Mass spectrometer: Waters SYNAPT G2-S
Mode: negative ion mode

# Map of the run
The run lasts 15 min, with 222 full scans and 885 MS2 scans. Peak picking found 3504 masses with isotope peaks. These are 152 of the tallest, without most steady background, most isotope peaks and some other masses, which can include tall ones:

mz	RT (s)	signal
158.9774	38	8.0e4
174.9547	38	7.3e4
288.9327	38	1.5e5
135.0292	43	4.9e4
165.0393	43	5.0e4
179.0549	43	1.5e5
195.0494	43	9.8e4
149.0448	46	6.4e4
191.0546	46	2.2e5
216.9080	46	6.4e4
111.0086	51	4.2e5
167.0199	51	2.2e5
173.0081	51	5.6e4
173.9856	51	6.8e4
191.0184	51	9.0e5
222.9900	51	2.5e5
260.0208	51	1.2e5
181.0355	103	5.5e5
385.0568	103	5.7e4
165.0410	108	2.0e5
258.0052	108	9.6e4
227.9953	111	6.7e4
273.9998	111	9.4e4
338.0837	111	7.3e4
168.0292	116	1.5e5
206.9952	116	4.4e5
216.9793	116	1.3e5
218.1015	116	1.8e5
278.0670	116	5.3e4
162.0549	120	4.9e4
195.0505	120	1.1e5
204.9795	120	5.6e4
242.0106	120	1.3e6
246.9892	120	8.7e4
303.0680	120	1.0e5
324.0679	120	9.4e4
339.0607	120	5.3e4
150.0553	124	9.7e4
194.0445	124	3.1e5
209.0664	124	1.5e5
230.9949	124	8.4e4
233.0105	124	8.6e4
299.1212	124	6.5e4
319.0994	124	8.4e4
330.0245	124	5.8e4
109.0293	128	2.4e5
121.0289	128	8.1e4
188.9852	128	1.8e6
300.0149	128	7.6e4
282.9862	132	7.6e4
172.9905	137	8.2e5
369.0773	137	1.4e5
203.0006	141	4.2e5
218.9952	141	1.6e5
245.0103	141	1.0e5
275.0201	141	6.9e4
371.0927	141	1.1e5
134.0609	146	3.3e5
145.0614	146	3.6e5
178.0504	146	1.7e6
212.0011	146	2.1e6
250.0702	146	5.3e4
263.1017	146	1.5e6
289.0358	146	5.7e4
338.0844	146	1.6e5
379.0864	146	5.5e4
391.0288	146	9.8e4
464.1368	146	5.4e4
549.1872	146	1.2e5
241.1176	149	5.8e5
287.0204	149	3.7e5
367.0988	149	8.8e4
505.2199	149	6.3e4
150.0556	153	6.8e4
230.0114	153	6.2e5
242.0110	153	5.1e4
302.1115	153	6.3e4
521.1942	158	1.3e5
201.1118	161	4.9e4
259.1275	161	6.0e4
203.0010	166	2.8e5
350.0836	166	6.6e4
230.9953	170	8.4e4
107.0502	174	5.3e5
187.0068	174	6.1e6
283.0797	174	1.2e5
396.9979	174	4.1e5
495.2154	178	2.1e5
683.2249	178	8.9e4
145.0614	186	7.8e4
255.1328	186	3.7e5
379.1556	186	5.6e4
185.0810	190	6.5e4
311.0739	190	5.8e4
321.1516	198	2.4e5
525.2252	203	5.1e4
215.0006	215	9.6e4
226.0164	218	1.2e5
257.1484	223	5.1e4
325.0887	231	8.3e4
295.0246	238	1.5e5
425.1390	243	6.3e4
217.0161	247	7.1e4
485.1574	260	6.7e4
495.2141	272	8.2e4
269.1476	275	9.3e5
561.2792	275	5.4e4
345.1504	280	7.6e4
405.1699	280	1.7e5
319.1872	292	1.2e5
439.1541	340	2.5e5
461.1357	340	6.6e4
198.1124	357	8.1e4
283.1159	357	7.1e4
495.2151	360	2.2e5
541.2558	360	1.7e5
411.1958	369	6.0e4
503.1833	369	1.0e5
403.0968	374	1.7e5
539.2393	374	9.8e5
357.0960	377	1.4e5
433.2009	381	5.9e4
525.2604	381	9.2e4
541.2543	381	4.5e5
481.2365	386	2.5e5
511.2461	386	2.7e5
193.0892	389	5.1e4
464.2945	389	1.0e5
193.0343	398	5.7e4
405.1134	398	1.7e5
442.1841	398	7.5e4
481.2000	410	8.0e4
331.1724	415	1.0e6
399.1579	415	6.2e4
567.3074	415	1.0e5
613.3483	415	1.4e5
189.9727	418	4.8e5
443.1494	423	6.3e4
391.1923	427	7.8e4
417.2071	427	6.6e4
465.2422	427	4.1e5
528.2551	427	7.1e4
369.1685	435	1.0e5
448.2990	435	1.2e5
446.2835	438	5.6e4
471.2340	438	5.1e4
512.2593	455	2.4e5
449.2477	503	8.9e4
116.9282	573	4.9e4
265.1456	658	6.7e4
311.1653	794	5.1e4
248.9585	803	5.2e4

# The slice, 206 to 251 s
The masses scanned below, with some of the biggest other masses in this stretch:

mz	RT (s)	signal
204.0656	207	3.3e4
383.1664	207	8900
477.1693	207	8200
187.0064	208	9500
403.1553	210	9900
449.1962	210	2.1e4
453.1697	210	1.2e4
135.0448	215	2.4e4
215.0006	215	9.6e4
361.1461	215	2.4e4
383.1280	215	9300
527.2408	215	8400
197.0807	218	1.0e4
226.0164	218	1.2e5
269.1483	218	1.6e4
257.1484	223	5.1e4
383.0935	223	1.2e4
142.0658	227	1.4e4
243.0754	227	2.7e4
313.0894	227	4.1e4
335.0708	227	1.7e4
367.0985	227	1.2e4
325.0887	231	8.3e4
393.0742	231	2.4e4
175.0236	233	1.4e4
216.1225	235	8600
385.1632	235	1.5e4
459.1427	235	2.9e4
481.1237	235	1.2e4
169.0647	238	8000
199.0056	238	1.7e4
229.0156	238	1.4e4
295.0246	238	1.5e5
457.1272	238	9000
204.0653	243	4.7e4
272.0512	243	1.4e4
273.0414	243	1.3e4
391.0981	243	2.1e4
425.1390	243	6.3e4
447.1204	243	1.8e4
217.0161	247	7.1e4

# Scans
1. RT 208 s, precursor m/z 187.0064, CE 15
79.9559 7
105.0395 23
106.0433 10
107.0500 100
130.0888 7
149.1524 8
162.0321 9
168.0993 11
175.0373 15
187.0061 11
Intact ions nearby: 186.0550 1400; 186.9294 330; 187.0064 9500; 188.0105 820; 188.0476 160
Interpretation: [M-H]- of C7H8O4S; best candidate, uncertain: p-Cresol sulfate, Cc1ccc(OS(=O)(=O)O)cc1.
Ranked candidates for C7H8O4S [M-H]-:
p-Cresol sulfate, Cc1ccc(OS(=O)(=O)O)cc1, p=0.53
o-cresol sulfate, Cc1ccccc1OS(=O)(=O)O, p=0.09
(3-methylphenyl) hydrogen sulfate, Cc1cccc(OS(=O)(=O)O)c1, p=0.04
none of these, p=0.34
Peaks:
107.0500: C7H7O- (SO3 lost)
187.0061: C7H7O4S- precursor

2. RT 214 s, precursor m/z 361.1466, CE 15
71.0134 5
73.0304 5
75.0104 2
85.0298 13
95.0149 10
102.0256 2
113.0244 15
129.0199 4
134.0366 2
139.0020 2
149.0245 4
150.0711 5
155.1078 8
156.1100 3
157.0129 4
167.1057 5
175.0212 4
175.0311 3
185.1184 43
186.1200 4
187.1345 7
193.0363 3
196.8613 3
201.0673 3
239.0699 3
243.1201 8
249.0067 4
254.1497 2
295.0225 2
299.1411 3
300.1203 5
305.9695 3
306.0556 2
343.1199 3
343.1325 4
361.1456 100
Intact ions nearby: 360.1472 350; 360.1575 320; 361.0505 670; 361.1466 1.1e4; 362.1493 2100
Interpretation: Unassigned.

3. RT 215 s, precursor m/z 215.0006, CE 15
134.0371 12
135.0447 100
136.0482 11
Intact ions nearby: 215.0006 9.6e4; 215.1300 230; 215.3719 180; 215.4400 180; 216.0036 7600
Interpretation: C8H7O5S-; most likely C8H8O5S as [M-H]-. No structure assigned. A better scan would help confirm this.
Ranked candidates for C8H8O5S [M-H]-:
(5-ethenyl-2-hydroxyphenyl)oxidanesulfonic acid, C=Cc1ccc(O)c(OS(=O)(=O)O)c1, p=0.19
(4-ethenyl-2-hydroxyphenyl) hydrogen sulfate, C=Cc1ccc(OS(=O)(=O)O)c(O)c1 (in silico), p=0.04
none of these, p=0.77
Peaks:
135.0447: C8H7O2- (SO3 lost)

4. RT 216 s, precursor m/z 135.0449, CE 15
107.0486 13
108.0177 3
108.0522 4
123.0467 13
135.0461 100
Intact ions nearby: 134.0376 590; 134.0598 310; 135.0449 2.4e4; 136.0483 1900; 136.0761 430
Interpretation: Comes out with scan 3, whose fragments include this mass, so it may be a piece formed before the scan. From this scan alone: Best ion formula, uncertain: C8H7O2-. May be an in-source fragment.

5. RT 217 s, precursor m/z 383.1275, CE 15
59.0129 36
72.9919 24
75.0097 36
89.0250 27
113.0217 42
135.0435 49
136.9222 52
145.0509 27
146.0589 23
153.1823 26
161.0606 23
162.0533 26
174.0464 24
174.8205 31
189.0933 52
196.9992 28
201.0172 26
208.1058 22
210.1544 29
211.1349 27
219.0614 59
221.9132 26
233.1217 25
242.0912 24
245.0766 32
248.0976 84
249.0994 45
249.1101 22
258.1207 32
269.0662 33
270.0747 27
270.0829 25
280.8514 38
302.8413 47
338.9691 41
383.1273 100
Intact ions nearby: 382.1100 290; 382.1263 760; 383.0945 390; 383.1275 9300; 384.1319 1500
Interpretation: Unassigned.

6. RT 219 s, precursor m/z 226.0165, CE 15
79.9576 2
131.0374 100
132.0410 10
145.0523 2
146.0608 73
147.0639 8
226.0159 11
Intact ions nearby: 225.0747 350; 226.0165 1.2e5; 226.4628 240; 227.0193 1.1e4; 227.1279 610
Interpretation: Likely calcium adduct ion: CaC11H8NO2-.

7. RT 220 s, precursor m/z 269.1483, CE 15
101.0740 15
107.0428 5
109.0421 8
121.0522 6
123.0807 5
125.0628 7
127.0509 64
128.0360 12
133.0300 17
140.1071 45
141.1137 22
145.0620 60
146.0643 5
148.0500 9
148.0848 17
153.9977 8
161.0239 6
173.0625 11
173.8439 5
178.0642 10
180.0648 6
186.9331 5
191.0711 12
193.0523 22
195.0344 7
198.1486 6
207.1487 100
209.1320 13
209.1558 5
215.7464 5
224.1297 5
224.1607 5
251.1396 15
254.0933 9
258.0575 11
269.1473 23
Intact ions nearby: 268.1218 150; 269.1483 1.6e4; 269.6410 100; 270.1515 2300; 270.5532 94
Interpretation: C13H21N2O4-; most likely C13H22N2O4 as [M-H]-. No structure assigned. Class: Carboxylic acids and derivatives. A better scan would help confirm this.
Peaks:
109.0421: C5H5N2O- (C8H16O3 lost)
123.0807: C8H11O- (C5H10N2O3 lost)
127.0509: C5H7N2O2- (C8H14O2 lost)
128.0360: C5H6NO3- (C8H15NO lost)
133.0300: C8H5O2-
140.1071: C8H14NO- (C5H7NO3 lost)
145.0620: C5H9N2O3- (C8H12O lost)
173.0625: C11H9O2-
191.0711: C11H11O3-
198.1486: C11H20NO2- (C2HNO2 lost)
207.1487: C12H19N2O- (CH2O3 lost)
224.1297: C12H18NO3- (CH3NO lost)
251.1396: C13H19N2O3- (H2O lost)

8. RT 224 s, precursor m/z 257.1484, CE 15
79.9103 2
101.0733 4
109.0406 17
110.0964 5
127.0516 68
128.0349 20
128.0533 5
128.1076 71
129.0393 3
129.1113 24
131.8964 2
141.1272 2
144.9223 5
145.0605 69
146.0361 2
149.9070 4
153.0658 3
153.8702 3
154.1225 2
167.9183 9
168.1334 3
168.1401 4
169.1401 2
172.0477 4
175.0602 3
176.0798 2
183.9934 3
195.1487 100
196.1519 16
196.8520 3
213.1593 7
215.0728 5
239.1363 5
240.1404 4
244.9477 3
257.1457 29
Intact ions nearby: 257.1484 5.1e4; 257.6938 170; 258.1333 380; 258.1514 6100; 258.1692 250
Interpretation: Best ion formula, uncertain: C12H21N2O4-. The call may need more than this one scan.

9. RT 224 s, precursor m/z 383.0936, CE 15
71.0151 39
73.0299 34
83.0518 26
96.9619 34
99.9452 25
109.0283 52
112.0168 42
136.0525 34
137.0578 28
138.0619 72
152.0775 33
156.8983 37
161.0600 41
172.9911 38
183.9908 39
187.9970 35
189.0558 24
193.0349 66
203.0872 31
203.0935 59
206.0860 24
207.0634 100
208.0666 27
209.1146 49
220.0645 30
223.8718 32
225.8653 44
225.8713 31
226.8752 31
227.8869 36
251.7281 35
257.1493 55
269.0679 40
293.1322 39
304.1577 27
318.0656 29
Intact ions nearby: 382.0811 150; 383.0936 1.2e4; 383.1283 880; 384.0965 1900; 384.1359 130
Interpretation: Neutral losses: C6H8O6 to 207.0634.

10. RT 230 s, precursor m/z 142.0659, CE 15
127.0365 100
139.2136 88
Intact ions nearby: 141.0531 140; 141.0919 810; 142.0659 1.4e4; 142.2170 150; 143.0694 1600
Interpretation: Best ion formula, uncertain: C10H8N-. A better scan would help confirm this. Much of the strong signal is not assigned to this ion.

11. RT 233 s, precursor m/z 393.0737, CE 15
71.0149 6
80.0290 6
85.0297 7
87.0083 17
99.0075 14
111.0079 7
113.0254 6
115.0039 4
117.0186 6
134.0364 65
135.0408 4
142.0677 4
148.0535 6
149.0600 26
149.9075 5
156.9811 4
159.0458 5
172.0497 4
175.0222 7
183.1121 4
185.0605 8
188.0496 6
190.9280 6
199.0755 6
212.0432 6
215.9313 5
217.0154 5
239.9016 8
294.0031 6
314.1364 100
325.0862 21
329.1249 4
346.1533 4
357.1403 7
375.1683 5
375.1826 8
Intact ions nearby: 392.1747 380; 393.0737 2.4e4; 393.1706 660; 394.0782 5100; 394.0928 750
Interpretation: Unassigned.

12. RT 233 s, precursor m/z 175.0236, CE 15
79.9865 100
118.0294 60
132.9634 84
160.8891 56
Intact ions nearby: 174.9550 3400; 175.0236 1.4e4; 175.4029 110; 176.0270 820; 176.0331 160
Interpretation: Best ion formula, uncertain: C6H7O6-. May be an in-source fragment. Much of the strong signal is not assigned to this ion.

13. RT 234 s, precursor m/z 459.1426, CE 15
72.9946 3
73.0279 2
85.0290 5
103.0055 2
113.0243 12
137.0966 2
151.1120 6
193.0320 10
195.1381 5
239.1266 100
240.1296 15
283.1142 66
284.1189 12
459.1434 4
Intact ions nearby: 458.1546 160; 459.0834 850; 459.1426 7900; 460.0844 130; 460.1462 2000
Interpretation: Unknown.

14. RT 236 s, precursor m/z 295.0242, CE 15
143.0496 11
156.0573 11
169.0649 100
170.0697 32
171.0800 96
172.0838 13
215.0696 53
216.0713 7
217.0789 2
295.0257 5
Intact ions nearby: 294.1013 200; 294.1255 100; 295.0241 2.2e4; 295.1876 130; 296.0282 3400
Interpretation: Best ion formula, uncertain: C11H12NaO6S-. This ion alone may not settle the call.
Peaks:
143.0496: C10H7O-
169.0649: C10H10NaO- (CH2O5S lost)
171.0800: C10H12NaO- (CO5S lost)
215.0696: C11H12NaO3- (SO3 lost)
295.0257: C11H12NaO6S- precursor

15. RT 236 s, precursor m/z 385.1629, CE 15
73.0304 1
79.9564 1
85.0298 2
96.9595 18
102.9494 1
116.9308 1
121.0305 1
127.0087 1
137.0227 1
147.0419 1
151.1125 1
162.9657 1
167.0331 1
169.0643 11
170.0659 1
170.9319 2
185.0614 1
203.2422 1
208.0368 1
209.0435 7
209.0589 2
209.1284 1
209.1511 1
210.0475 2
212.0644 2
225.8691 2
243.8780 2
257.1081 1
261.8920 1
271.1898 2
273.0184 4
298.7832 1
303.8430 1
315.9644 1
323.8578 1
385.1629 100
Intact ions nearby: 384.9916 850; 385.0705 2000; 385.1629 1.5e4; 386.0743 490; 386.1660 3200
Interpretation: No confident match or formula.

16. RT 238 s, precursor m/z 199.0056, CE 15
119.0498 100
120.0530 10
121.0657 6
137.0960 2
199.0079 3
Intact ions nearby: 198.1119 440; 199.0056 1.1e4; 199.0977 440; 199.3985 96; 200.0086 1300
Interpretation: C8H7O4S-; most likely C8H8O4S as [M-H]-. No structure assigned.
Ranked candidates for C8H8O4S [M-H]-:
4-vinylphenol sulfate, C=Cc1ccc(OS(=O)(=O)O)cc1, p=0.21
none of these, p=0.79
Peaks:
119.0498: C8H7O- (SO3 lost)
199.0079: C8H7O4S- precursor

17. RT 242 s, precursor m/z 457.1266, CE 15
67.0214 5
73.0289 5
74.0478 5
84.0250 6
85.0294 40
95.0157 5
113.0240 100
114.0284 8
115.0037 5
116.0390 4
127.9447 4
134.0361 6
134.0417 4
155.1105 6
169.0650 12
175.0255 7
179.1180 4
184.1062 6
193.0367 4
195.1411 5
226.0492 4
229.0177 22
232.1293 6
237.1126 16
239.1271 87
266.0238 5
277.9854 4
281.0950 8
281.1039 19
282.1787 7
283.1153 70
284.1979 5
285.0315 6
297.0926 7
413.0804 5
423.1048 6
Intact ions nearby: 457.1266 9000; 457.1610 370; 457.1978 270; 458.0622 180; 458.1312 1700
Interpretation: Not annotated.

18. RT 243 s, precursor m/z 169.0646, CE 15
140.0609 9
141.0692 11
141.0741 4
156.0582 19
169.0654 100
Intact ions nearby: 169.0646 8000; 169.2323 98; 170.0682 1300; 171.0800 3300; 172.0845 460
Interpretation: Appears at about the same time as scan 14, which has this ion among its fragments, so it may be a piece formed before the scan. Without that clue: The ion is C12H9O-. A better scan would help confirm this.

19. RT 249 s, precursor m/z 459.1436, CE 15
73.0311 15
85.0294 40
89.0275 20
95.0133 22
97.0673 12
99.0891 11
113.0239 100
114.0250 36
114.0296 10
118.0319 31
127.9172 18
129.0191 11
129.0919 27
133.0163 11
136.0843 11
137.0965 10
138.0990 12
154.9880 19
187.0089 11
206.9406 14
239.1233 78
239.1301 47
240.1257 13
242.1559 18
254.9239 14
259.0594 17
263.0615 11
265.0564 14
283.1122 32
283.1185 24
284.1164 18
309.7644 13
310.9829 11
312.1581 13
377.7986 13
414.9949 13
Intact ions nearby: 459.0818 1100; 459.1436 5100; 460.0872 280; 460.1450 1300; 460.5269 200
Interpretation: Neutral losses: C6H8O6 to 283.1122.

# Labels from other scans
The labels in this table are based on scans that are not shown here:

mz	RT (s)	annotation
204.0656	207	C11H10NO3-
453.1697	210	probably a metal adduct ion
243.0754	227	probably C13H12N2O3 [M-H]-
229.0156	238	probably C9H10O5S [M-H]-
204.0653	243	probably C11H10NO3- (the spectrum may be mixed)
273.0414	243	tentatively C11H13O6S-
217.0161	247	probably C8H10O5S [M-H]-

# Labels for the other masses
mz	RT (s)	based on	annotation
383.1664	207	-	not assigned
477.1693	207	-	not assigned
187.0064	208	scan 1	tentatively p-Cresol sulfate, C7H8O4S [M-H]-
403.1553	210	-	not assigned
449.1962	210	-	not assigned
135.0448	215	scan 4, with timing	C8H7O2-, probably an in-source fragment of the molecule that gives 215.0006 (C8H8O5S)
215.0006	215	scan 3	probably C8H8O5S [M-H]-
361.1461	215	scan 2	not assigned
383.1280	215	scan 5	not assigned
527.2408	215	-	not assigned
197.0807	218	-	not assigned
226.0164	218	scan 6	probably a calcium adduct ion
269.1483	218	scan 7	probably C13H22N2O4 [M-H]-
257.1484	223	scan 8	tentatively C12H21N2O4-
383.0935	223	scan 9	not assigned
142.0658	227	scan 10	tentatively C10H8N- (the spectrum may be mixed)
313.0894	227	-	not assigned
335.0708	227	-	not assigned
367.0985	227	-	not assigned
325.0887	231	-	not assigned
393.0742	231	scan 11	not assigned
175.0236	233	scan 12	tentatively C6H7O6- (the spectrum may be mixed)
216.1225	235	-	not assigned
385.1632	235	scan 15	not assigned
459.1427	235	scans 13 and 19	not assigned
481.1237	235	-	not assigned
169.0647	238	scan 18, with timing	C12H9O-, probably an in-source fragment of the molecule that gives 295.0246 (tentatively C11H12NaO6S-)
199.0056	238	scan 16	probably C8H8O4S [M-H]-
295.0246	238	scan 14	tentatively C11H12NaO6S-
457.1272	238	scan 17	not assigned
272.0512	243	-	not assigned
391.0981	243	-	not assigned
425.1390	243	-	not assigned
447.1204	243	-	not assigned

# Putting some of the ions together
- At 215 s, 2 masses probably come from one molecule, C8H8O5S: 215.0006 [M-H]- and 135.0448 fragment.